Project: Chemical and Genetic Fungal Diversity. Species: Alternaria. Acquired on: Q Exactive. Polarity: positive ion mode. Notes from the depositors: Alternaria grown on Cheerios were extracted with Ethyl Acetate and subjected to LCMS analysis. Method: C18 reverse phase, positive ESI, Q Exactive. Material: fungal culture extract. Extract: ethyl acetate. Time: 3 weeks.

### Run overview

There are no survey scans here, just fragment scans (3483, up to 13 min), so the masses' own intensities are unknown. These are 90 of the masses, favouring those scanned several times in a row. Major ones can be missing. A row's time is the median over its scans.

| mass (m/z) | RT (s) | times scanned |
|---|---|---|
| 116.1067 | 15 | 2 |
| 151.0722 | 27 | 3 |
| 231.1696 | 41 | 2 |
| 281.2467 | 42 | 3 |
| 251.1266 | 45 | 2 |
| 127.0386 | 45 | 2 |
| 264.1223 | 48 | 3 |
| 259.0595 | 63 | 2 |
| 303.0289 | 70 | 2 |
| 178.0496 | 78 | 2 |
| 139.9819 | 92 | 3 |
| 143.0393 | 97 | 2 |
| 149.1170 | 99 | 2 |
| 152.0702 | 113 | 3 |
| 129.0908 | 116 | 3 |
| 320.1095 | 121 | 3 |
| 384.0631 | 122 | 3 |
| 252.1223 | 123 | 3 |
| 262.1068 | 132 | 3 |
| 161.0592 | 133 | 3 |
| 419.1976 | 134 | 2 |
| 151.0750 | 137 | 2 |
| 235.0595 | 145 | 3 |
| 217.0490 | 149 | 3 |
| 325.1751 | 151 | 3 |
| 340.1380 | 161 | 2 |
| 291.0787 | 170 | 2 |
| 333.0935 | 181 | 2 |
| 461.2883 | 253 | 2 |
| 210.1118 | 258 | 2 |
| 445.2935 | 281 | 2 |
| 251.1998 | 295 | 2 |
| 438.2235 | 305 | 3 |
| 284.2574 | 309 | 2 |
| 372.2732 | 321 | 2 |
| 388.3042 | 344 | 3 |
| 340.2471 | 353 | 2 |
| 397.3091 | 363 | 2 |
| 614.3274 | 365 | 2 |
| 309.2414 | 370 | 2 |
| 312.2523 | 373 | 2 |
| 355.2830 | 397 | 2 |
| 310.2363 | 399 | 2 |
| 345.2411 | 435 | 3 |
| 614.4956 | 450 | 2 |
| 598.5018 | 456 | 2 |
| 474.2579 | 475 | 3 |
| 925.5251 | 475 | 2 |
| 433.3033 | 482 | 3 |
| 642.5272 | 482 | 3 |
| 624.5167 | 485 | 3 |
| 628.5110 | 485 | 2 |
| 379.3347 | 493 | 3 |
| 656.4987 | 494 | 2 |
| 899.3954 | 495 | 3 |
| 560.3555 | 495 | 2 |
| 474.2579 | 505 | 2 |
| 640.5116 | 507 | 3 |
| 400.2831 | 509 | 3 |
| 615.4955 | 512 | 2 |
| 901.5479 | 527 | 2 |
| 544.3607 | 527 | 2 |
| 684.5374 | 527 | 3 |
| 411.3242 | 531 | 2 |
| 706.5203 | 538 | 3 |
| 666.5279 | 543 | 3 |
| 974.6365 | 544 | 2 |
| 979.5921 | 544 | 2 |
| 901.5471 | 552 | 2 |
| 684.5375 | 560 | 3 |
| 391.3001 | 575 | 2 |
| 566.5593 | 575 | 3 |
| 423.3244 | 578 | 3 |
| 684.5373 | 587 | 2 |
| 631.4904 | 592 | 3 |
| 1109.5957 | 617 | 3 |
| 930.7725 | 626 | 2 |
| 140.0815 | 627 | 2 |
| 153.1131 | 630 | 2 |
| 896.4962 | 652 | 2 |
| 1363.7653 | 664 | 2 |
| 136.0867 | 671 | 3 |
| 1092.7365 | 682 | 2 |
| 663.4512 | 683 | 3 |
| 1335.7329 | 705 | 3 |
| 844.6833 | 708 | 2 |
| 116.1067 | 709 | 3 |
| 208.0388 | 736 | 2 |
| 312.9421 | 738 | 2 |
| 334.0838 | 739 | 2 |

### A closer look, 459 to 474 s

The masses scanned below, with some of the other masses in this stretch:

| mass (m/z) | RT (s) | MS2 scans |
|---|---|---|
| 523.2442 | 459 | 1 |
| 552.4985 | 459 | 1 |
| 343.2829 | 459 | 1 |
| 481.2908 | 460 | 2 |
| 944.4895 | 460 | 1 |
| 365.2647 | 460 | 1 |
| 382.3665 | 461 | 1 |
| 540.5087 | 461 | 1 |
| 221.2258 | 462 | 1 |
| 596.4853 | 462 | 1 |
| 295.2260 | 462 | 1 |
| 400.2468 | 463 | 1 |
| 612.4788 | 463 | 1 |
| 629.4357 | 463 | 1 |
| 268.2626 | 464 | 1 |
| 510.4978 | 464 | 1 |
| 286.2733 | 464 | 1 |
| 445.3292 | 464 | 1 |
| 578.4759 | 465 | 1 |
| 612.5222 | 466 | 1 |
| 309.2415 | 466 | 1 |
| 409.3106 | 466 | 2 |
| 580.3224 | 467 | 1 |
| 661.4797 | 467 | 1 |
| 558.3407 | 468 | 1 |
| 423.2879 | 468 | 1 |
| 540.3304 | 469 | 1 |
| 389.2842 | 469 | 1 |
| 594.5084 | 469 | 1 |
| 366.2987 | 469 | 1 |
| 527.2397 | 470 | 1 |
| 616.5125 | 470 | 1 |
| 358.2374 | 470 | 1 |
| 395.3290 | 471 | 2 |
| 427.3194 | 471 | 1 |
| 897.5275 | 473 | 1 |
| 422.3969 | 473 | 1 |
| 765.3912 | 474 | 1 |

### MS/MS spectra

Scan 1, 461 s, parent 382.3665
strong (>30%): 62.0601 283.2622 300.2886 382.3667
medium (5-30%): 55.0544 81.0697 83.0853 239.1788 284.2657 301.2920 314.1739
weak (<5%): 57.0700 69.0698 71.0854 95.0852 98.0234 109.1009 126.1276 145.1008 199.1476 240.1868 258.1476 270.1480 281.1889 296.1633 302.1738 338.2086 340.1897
Lipid: NAE 22:1 (C24H47NO2, [M+H]+).
Assigned peaks:
- m/z 55.0544 C4H7+
- m/z 62.0601 C2H8NO+
- m/z 81.0697 C6H9+
- m/z 83.0853 C6H11+
- m/z 95.0852 C7H11+
- m/z 283.2622 C18H35O2+ (loss of C6H13N)
- m/z 300.2886 C18H38NO2+ (loss of C6H10)
- m/z 382.3667 C24H48NO2+ (precursor)

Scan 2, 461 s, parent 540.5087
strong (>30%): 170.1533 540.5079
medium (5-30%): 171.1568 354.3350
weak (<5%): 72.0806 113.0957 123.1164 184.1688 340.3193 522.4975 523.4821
Ion formula probably C32H66N3O3+.
Assigned peaks:
- m/z 113.0957 C7H13O+
- m/z 170.1533 C10H20NO+
- m/z 340.3193 C21H42NO2+
- m/z 354.3350 C22H44NO2+ (loss of C10H22N2O)
- m/z 540.5079 C32H66N3O3+ (precursor)

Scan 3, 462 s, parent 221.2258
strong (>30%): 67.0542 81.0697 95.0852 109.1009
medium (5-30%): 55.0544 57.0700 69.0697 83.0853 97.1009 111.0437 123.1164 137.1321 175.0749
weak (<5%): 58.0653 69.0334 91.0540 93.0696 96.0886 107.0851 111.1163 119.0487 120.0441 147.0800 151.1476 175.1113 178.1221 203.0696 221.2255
Composition C16H29+; not identified further.
Assigned peaks:
- m/z 55.0544 C4H7+ (loss of C12H22)
- m/z 57.0700 C4H9+ (loss of C12H20)
- m/z 67.0542 C5H7+ (loss of C11H22)
- m/z 69.0697 C5H9+ (loss of C11H20)
- m/z 81.0697 C6H9+ (loss of C10H20)
- m/z 83.0853 C6H11+ (loss of C10H18)
- m/z 95.0852 C7H11+ (loss of C9H18)
- m/z 97.1009 C7H13+ (loss of C9H16)
- m/z 109.1009 C8H13+ (loss of C8H16)
- m/z 123.1164 C9H15+ (loss of C7H14)
- m/z 137.1321 C10H17+ (loss of C6H12)
- m/z 221.2255 C16H29+ (precursor)

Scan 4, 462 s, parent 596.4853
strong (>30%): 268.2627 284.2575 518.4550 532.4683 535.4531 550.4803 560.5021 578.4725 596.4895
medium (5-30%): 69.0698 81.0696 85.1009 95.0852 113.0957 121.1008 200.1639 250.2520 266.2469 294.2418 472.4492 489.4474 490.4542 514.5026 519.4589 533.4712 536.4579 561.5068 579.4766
Composition C35H66NO6+; not identified further.
Assigned peaks:
- m/z 69.0698 C5H9+
- m/z 81.0696 C6H9+
- m/z 85.1009 C6H13+
- m/z 95.0852 C7H11+
- m/z 113.0957 C7H13O+
- m/z 200.1639 C11H22NO2+
- m/z 250.2520 C17H32N+
- m/z 266.2469 C17H32NO+
- m/z 268.2627 C17H34NO+
- m/z 284.2575 C17H34NO2+
- m/z 294.2418 C18H32NO2+
- m/z 472.4492 C32H58NO+ (loss of C3H8O5)
- m/z 518.4550 C33H60NO3+ (loss of C2H6O3)
- m/z 550.4803 C34H64NO4+ (loss of CH2O2)
- m/z 596.4895 C35H66NO6+ (precursor)

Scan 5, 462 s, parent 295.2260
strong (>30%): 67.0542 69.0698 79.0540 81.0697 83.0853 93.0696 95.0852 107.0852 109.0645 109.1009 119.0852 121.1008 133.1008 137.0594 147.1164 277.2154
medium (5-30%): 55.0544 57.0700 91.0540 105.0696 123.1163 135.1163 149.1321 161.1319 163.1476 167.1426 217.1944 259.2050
Composition C18H31O3+; not identified further.
Assigned peaks:
- m/z 55.0544 C4H7+
- m/z 57.0700 C4H9+
- m/z 67.0542 C5H7+
- m/z 69.0698 C5H9+
- m/z 79.0540 C6H7+
- m/z 81.0697 C6H9+
- m/z 83.0853 C6H11+
- m/z 91.0540 C7H7+
- m/z 93.0696 C7H9+
- m/z 95.0852 C7H11+
- m/z 105.0696 C8H9+ (loss of C10H22O3)
- m/z 107.0852 C8H11+ (loss of C10H20O3)
- m/z 109.0645 C7H9O+ (loss of C11H22O2)
- m/z 109.1009 C8H13+ (loss of C10H18O3)
- m/z 119.0852 C9H11+ (loss of C9H20O3)
- m/z 123.1163 C9H15+ (loss of C9H16O3)
- m/z 133.1008 C10H13+ (loss of C8H18O3)
- m/z 135.1163 C10H15+ (loss of C8H16O3)
- m/z 137.0594 C8H9O2+ (loss of C10H22O)
- m/z 147.1164 C11H15+ (loss of C7H16O3)
- m/z 149.1321 C11H17+ (loss of C7H14O3)
- m/z 161.1319 C12H17+ (loss of C6H14O3)
- m/z 163.1476 C12H19+ (loss of C6H12O3)
- m/z 167.1426 C11H19O+ (loss of C7H12O2)
- m/z 217.1944 C16H25+ (loss of C2H6O3)
- m/z 259.2050 C18H27O+ (loss of 2 H2O)
- m/z 277.2154 C18H29O2+ (loss of H2O)

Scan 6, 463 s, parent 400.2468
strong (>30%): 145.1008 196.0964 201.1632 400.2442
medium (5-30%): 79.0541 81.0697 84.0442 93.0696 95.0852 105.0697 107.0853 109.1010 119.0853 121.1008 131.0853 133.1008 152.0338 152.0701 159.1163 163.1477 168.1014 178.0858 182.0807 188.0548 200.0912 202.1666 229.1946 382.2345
[M+H]+ of C24H33NO4. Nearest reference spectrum Altersetin, CC=CC=CC1C=CC2CC(C)CCC2C1(C)C(O)=C1C(=O)C(C(C)O)N=C1O; the fit is partial, so an isomer is as likely. Alternative with the same formula: CC=CC=CC1C=CC2CC(C)CCC2C1(C)C(=O)c1c(O)[nH]c(C(C)O)c1O.
Assigned peaks:
- m/z 79.0541 C6H7+
- m/z 81.0697 C6H9+
- m/z 84.0442 C4H6NO+
- m/z 93.0696 C7H9+
- m/z 95.0852 C7H11+
- m/z 105.0697 C8H9+
- m/z 107.0853 C8H11+
- m/z 109.1010 C8H13+
- m/z 119.0853 C9H11+
- m/z 131.0853 C10H11+
- m/z 133.1008 C10H13+
- m/z 145.1008 C11H13+
- m/z 152.0338 C7H6NO3+
- m/z 152.0701 C8H10NO2+
- m/z 159.1163 C12H15+
- m/z 163.1477 C12H19+
- m/z 178.0858 C10H12NO2+
- m/z 182.0807 C9H12NO3+
- m/z 196.0964 C10H14NO3+
- m/z 201.1632 C15H21+ (loss of C9H13NO4)
- m/z 400.2442 C24H34NO4+ (precursor)

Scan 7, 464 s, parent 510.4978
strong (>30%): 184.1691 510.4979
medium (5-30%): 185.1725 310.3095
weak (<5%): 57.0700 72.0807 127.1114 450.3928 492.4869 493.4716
Likely formula C31H63N3O2 ([M+H]+, ion C31H64N3O2+).
Assigned peaks:
- m/z 127.1114 C8H15O+
- m/z 184.1691 C11H22NO+
- m/z 310.3095 C20H40NO+
- m/z 510.4979 C31H64N3O2+ (precursor)
Possible structures for C31H63N3O2 [M+H]+ (probability):
- CCCCCCCCCCCCCCCC(=O)NCCCCNCCCNC(=O)CCCCCCC (in silico) 20%
- not listed 80%

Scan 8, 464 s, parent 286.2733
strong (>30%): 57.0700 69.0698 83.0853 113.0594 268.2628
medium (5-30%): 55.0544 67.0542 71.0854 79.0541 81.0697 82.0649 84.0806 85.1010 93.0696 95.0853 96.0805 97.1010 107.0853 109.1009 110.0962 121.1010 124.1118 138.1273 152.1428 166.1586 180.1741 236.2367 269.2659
Likely formula C17H35NO2 ([M+H]+, ion C17H36NO2+).
Assigned peaks:
- m/z 55.0544 C4H7+
- m/z 57.0700 C4H9+
- m/z 67.0542 C5H7+
- m/z 69.0698 C5H9+
- m/z 71.0854 C5H11+
- m/z 79.0541 C6H7+
- m/z 81.0697 C6H9+
- m/z 82.0649 C5H8N+
- m/z 83.0853 C6H11+
- m/z 84.0806 C5H10N+
- m/z 85.1010 C6H13+
- m/z 93.0696 C7H9+
- m/z 95.0853 C7H11+
- m/z 96.0805 C6H10N+
- m/z 97.1010 C7H13+ (loss of C10H23NO2)
- m/z 107.0853 C8H11+
- m/z 109.1009 C8H13+
- m/z 110.0962 C7H12N+
- m/z 113.0594 C6H9O2+
- m/z 124.1118 C8H14N+
- m/z 138.1273 C9H16N+
- m/z 152.1428 C10H18N+
- m/z 236.2367 C16H30N+
- m/z 268.2628 C17H34NO+ (loss of H2O)

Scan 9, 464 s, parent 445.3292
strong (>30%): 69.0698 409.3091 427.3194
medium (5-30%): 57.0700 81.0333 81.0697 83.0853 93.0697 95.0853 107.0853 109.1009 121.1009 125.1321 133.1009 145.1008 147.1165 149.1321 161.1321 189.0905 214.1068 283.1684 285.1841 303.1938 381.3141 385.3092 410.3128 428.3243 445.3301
Composition C28H45O4+; not identified further.
Assigned peaks:
- m/z 57.0700 C4H9+
- m/z 69.0698 C5H9+
- m/z 81.0333 C5H5O+
- m/z 81.0697 C6H9+
- m/z 83.0853 C6H11+
- m/z 93.0697 C7H9+
- m/z 95.0853 C7H11+
- m/z 107.0853 C8H11+
- m/z 109.1009 C8H13+
- m/z 125.1321 C9H17+
- m/z 133.1009 C10H13+
- m/z 145.1008 C11H13+
- m/z 147.1165 C11H15+
- m/z 149.1321 C11H17+
- m/z 161.1321 C12H17+
- m/z 189.0905 C12H13O2+
- m/z 285.1841 C19H25O2+ (loss of C9H20O2)
- m/z 303.1938 C19H27O3+ (loss of C9H18O)
- m/z 381.3141 C27H41O+ (loss of CH2O2 + H2O)
- m/z 385.3092 C26H41O2+ (loss of C2H4O2)
- m/z 409.3091 C28H41O2+ (loss of 2 H2O)
- m/z 427.3194 C28H43O3+ (loss of H2O)
- m/z 445.3301 C28H45O4+ (precursor)

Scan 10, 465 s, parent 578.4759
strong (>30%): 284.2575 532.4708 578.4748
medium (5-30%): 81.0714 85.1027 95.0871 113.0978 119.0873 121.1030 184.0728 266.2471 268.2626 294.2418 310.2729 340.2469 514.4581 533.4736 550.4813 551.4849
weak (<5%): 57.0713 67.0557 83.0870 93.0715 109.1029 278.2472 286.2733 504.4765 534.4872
Ion formula probably C35H64NO5+.
Assigned peaks:
- m/z 266.2471 C17H32NO+
- m/z 268.2626 C17H34NO+
- m/z 278.2472 C18H32NO+
- m/z 284.2575 C17H34NO2+
- m/z 286.2733 C17H36NO2+
- m/z 294.2418 C18H32NO2+
- m/z 310.2729 C19H36NO2+
- m/z 340.2469 C19H34NO4+
- m/z 504.4765 C33H62NO2+ (loss of C2H2O3)
- m/z 532.4708 C34H62NO3+ (loss of CH2O2)
- m/z 534.4872 C34H64NO3+ (loss of CO2)
- m/z 550.4813 C34H64NO4+ (loss of CO)
- m/z 578.4748 C35H64NO5+ (precursor)

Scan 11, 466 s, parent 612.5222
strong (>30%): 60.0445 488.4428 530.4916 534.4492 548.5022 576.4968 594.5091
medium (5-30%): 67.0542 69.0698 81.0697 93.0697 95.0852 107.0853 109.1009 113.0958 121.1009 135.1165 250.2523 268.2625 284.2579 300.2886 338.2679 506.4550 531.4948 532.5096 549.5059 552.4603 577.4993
Low-mass fragments fit 135.1165 C10H15+, 113.0958 C7H13O+, 109.1009 C8H13+, 107.0853 C8H11+, 95.0852 C7H11+, 93.0697 C7H9+, 81.0697 C6H9+, 69.0698 C5H9+, 67.0542 C5H7+, 60.0445 C2H6NO+.

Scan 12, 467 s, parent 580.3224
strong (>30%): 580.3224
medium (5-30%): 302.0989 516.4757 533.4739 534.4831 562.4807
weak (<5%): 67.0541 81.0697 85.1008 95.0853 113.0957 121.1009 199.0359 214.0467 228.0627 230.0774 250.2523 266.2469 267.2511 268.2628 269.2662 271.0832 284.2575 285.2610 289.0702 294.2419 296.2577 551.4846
Likely formula C32H47NO7 ([M+Na]+, ion C32H47NNaO7+). This ion alone may not settle the call.
Assigned peaks:
- m/z 67.0541 C5H7+
- m/z 81.0697 C6H9+
- m/z 85.1008 C6H13+
- m/z 95.0853 C7H11+
- m/z 113.0957 C7H13O+
- m/z 199.0359 C10H8NaO3+
- m/z 214.0467 C10H9NNaO3+
- m/z 228.0627 C11H11NNaO3+
- m/z 230.0774 C11H13NNaO3+
- m/z 250.2523 C17H32N+
- m/z 266.2469 C17H32NO+
- m/z 268.2628 C17H34NO+
- m/z 271.0832 C15H13NO4+•
- m/z 284.2575 C17H34NO2+
- m/z 289.0702 C15H13O6+
- m/z 294.2419 C18H32NO2+
- m/z 296.2577 C18H34NO2+
- m/z 302.0989 C14H17NNaO5+
- m/z 580.3224 C32H47NNaO7+ (precursor)

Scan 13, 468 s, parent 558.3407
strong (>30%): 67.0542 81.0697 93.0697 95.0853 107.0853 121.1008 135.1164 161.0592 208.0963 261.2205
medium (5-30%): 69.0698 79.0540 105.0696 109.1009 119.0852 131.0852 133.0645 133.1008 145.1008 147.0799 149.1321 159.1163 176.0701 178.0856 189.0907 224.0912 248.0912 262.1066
Elutes with scan 12, and together they fit one molecule, C32H47NO7, as [M+Na]+ there and [M+H]+ here. So this ion is probably C32H48NO7+.
Assigned peaks:
- m/z 67.0542 C5H7+
- m/z 69.0698 C5H9+
- m/z 79.0540 C6H7+
- m/z 81.0697 C6H9+
- m/z 93.0697 C7H9+
- m/z 95.0853 C7H11+
- m/z 105.0696 C8H9+
- m/z 107.0853 C8H11+
- m/z 109.1009 C8H13+
- m/z 119.0852 C9H11+
- m/z 131.0852 C10H11+
- m/z 133.0645 C9H9O+
- m/z 133.1008 C10H13+
- m/z 135.1164 C10H15+
- m/z 145.1008 C11H13+
- m/z 147.0799 C10H11O+
- m/z 149.1321 C11H17+
- m/z 159.1163 C12H15+
- m/z 161.0592 C10H9O2+
- m/z 176.0701 C10H10NO2+
- m/z 178.0856 C10H12NO2+
- m/z 189.0907 C12H13O2+
- m/z 208.0963 C11H14NO3+
- m/z 224.0912 C11H14NO4+
- m/z 248.0912 C13H14NO4+
- m/z 261.2205 C18H29O+
- m/z 262.1066 C14H16NO4+

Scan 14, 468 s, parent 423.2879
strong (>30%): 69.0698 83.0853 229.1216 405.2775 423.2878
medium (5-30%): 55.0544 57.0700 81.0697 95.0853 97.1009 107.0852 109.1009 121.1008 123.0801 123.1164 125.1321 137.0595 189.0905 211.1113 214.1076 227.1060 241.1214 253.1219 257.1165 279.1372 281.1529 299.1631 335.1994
Composition C28H39O3+; not identified further.
Assigned peaks:
- m/z 55.0544 C4H7+
- m/z 57.0700 C4H9+
- m/z 69.0698 C5H9+
- m/z 81.0697 C6H9+
- m/z 83.0853 C6H11+
- m/z 95.0853 C7H11+
- m/z 97.1009 C7H13+
- m/z 107.0852 C8H11+
- m/z 109.1009 C8H13+
- m/z 123.0801 C8H11O+
- m/z 123.1164 C9H15+
- m/z 125.1321 C9H17+
- m/z 137.0595 C8H9O2+
- m/z 189.0905 C12H13O2+
- m/z 211.1113 C15H15O+
- m/z 227.1060 C15H15O2+ (loss of C13H24O)
- m/z 229.1216 C15H17O2+ (loss of C13H22O)
- m/z 241.1214 C16H17O2+ (loss of C12H22O)
- m/z 253.1219 C17H17O2+ (loss of C11H22O)
- m/z 257.1165 C16H17O3+ (loss of C12H22)
- m/z 279.1372 C19H19O2+ (loss of C9H20O)
- m/z 281.1529 C19H21O2+ (loss of C9H18O)
- m/z 299.1631 C19H23O3+ (loss of C9H16)
- m/z 335.1994 C23H27O2+ (loss of C5H12O)
- m/z 405.2775 C28H37O2+ (loss of H2O)
- m/z 423.2878 C28H39O3+ (precursor)

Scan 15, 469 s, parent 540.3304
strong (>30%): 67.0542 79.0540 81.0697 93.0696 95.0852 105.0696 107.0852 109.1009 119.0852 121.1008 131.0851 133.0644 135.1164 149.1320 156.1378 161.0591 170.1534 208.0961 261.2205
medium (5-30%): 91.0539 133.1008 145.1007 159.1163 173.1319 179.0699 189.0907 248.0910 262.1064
Composition C32H46NO6+; not identified further. This ion alone may not settle the call.
Assigned peaks:
- m/z 67.0542 C5H7+
- m/z 79.0540 C6H7+
- m/z 81.0697 C6H9+
- m/z 91.0539 C7H7+
- m/z 93.0696 C7H9+
- m/z 95.0852 C7H11+
- m/z 105.0696 C8H9+
- m/z 107.0852 C8H11+
- m/z 109.1009 C8H13+
- m/z 119.0852 C9H11+
- m/z 131.0851 C10H11+
- m/z 133.0644 C9H9O+
- m/z 133.1008 C10H13+
- m/z 135.1164 C10H15+
- m/z 145.1007 C11H13+
- m/z 149.1320 C11H17+
- m/z 156.1378 C9H18NO+
- m/z 159.1163 C12H15+
- m/z 161.0591 C10H9O2+
- m/z 170.1534 C10H20NO+
- m/z 173.1319 C13H17+
- m/z 179.0699 C10H11O3+
- m/z 189.0907 C12H13O2+
- m/z 208.0961 C11H14NO3+
- m/z 248.0910 C13H14NO4+
- m/z 261.2205 C18H29O+
- m/z 262.1064 C14H16NO4+

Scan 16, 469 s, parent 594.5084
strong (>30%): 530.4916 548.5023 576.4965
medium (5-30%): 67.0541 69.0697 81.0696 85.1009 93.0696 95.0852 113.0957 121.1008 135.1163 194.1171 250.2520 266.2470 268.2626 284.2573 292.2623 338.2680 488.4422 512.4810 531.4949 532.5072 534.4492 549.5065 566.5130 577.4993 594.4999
Ion formula probably C36H68NO5+.
Assigned peaks:
- m/z 67.0541 C5H7+
- m/z 69.0697 C5H9+
- m/z 81.0696 C6H9+
- m/z 85.1009 C6H13+
- m/z 93.0696 C7H9+
- m/z 95.0852 C7H11+
- m/z 113.0957 C7H13O+
- m/z 135.1163 C10H15+
- m/z 194.1171 C11H16NO2+
- m/z 250.2520 C17H32N+
- m/z 266.2470 C17H32NO+
- m/z 268.2626 C17H34NO+
- m/z 284.2573 C17H34NO2+
- m/z 292.2623 C19H34NO+
- m/z 338.2680 C20H36NO3+
- m/z 512.4810 C35H62NO+
- m/z 530.4916 C35H64NO2+ (loss of CH2O2 + H2O)
- m/z 532.5072 C35H66NO2+ (loss of CH2O3)
- m/z 534.4492 C33H60NO4+ (loss of C3H8O)
- m/z 548.5023 C35H66NO3+ (loss of CH2O2)
- m/z 566.5130 C35H68NO4+ (loss of CO)
- m/z 576.4965 C36H66NO4+ (loss of H2O)

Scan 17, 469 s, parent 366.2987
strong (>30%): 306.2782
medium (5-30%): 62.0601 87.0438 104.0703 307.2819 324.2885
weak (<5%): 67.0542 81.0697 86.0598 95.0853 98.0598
Likely formula C22H39NO3 ([M+H]+, ion C22H40NO3+). Likely class: Fatty Acyls.
Assigned peaks:
- m/z 62.0601 C2H8NO+
- m/z 87.0438 C4H7O2+
- m/z 104.0703 C4H10NO2+
- m/z 306.2782 C20H36NO+ (loss of C2H4O2)
- m/z 324.2885 C20H38NO2+ (loss of C2H2O)
Possible structures for C22H39NO3 [M+H]+ (probability):
- CCCCCC=CCC=CCCCCCCCC(=O)NCCOC(C)=O (in silico) 22%
- not listed 78%

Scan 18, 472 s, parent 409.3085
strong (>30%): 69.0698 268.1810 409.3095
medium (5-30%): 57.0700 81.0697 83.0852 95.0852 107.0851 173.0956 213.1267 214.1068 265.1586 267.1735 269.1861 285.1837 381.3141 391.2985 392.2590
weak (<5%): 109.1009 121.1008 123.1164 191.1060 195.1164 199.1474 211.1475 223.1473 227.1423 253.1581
Ion formula probably C28H41O2+.
Assigned peaks:
- m/z 57.0700 C4H9+
- m/z 69.0698 C5H9+
- m/z 81.0697 C6H9+
- m/z 83.0852 C6H11+
- m/z 95.0852 C7H11+
- m/z 107.0851 C8H11+
- m/z 109.1009 C8H13+
- m/z 123.1164 C9H15+
- m/z 173.0956 C12H13O+
- m/z 191.1060 C12H15O2+
- m/z 195.1164 C15H15+
- m/z 199.1474 C15H19+
- m/z 211.1475 C16H19+ (loss of C12H22O2)
- m/z 213.1267 C15H17O+ (loss of C13H24O)
- m/z 223.1473 C17H19+ (loss of C11H22O2)
- m/z 227.1423 C16H19O+ (loss of C12H22O)
- m/z 253.1581 C18H21O+ (loss of C10H20O)
- m/z 265.1586 C19H21O+ (loss of C9H20O)
- m/z 267.1735 C19H23O+ (loss of C9H18O)
- m/z 268.1810 C19H24O+•
- m/z 285.1837 C19H25O2+ (loss of C9H16)
- m/z 381.3141 C27H41O+ (loss of CO)
- m/z 391.2985 C28H39O+ (loss of H2O)
- m/z 409.3095 C28H41O2+ (precursor)

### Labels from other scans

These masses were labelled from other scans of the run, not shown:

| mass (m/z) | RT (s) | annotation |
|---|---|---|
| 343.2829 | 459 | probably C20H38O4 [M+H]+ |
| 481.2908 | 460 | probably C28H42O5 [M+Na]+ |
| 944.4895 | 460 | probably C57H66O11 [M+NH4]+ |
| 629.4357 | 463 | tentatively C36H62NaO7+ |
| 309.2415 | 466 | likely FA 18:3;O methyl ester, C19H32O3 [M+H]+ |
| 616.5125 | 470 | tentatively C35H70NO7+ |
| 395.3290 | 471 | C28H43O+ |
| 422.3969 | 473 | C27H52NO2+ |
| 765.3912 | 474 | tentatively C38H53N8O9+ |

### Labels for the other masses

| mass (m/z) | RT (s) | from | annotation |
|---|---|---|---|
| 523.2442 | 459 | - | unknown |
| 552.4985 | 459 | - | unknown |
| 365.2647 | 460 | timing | probably [M+Na]+ of the molecule that gives 343.2829 (C20H38O4) |
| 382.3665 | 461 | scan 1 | NAE 22:1, C24H47NO2 [M+H]+ |
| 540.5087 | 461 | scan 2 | tentatively C32H66N3O3+ |
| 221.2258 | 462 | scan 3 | C16H29+ |
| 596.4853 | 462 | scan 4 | C35H66NO6+ |
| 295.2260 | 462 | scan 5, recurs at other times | C18H31O3+ (perhaps background, or a peak's tail) |
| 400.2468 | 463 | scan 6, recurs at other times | tentatively Altersetin or an isomer, C24H33NO4 [M+H]+ (perhaps background, or a peak's tail) |
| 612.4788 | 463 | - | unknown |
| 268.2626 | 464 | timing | probably [M+H-H2O]+ of the molecule that gives 286.2733 (C17H35NO2) |
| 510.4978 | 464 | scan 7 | probably C31H63N3O2 [M+H]+ |
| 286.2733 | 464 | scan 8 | probably C17H35NO2 [M+H]+ |
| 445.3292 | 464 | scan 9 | C28H45O4+ |
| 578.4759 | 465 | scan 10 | tentatively C35H64NO5+ |
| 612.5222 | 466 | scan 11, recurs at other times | unknown (perhaps background, or a peak's tail) |
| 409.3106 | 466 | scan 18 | tentatively C28H41O2+ |
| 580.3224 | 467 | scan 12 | probably C32H47NO7 [M+Na]+ |
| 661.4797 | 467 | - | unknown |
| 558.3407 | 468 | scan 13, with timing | probably [M+H]+ of the molecule that gives 580.3224 (C32H47NO7) |
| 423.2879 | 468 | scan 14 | C28H39O3+ |
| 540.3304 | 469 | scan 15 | probably C32H46NO6+ |
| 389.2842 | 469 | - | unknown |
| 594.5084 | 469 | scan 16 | tentatively C36H68NO5+ |
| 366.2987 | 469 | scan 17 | probably C22H39NO3 [M+H]+ |
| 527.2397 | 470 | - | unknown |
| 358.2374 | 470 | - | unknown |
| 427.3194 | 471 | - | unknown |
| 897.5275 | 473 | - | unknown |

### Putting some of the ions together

- At 459 s, 2 masses probably come from one molecule, C20H38O4: 343.2829 [M+H]+ and 365.2647 [M+Na]+.
- At 464 s, 2 masses probably come from one molecule, C17H35NO2: 286.2733 [M+H]+ and 268.2626 [M+H-H2O]+.
- At 467 s, 2 masses probably come from one molecule, C32H47NO7: 580.3224 [M+Na]+ and 558.3407 [M+H]+.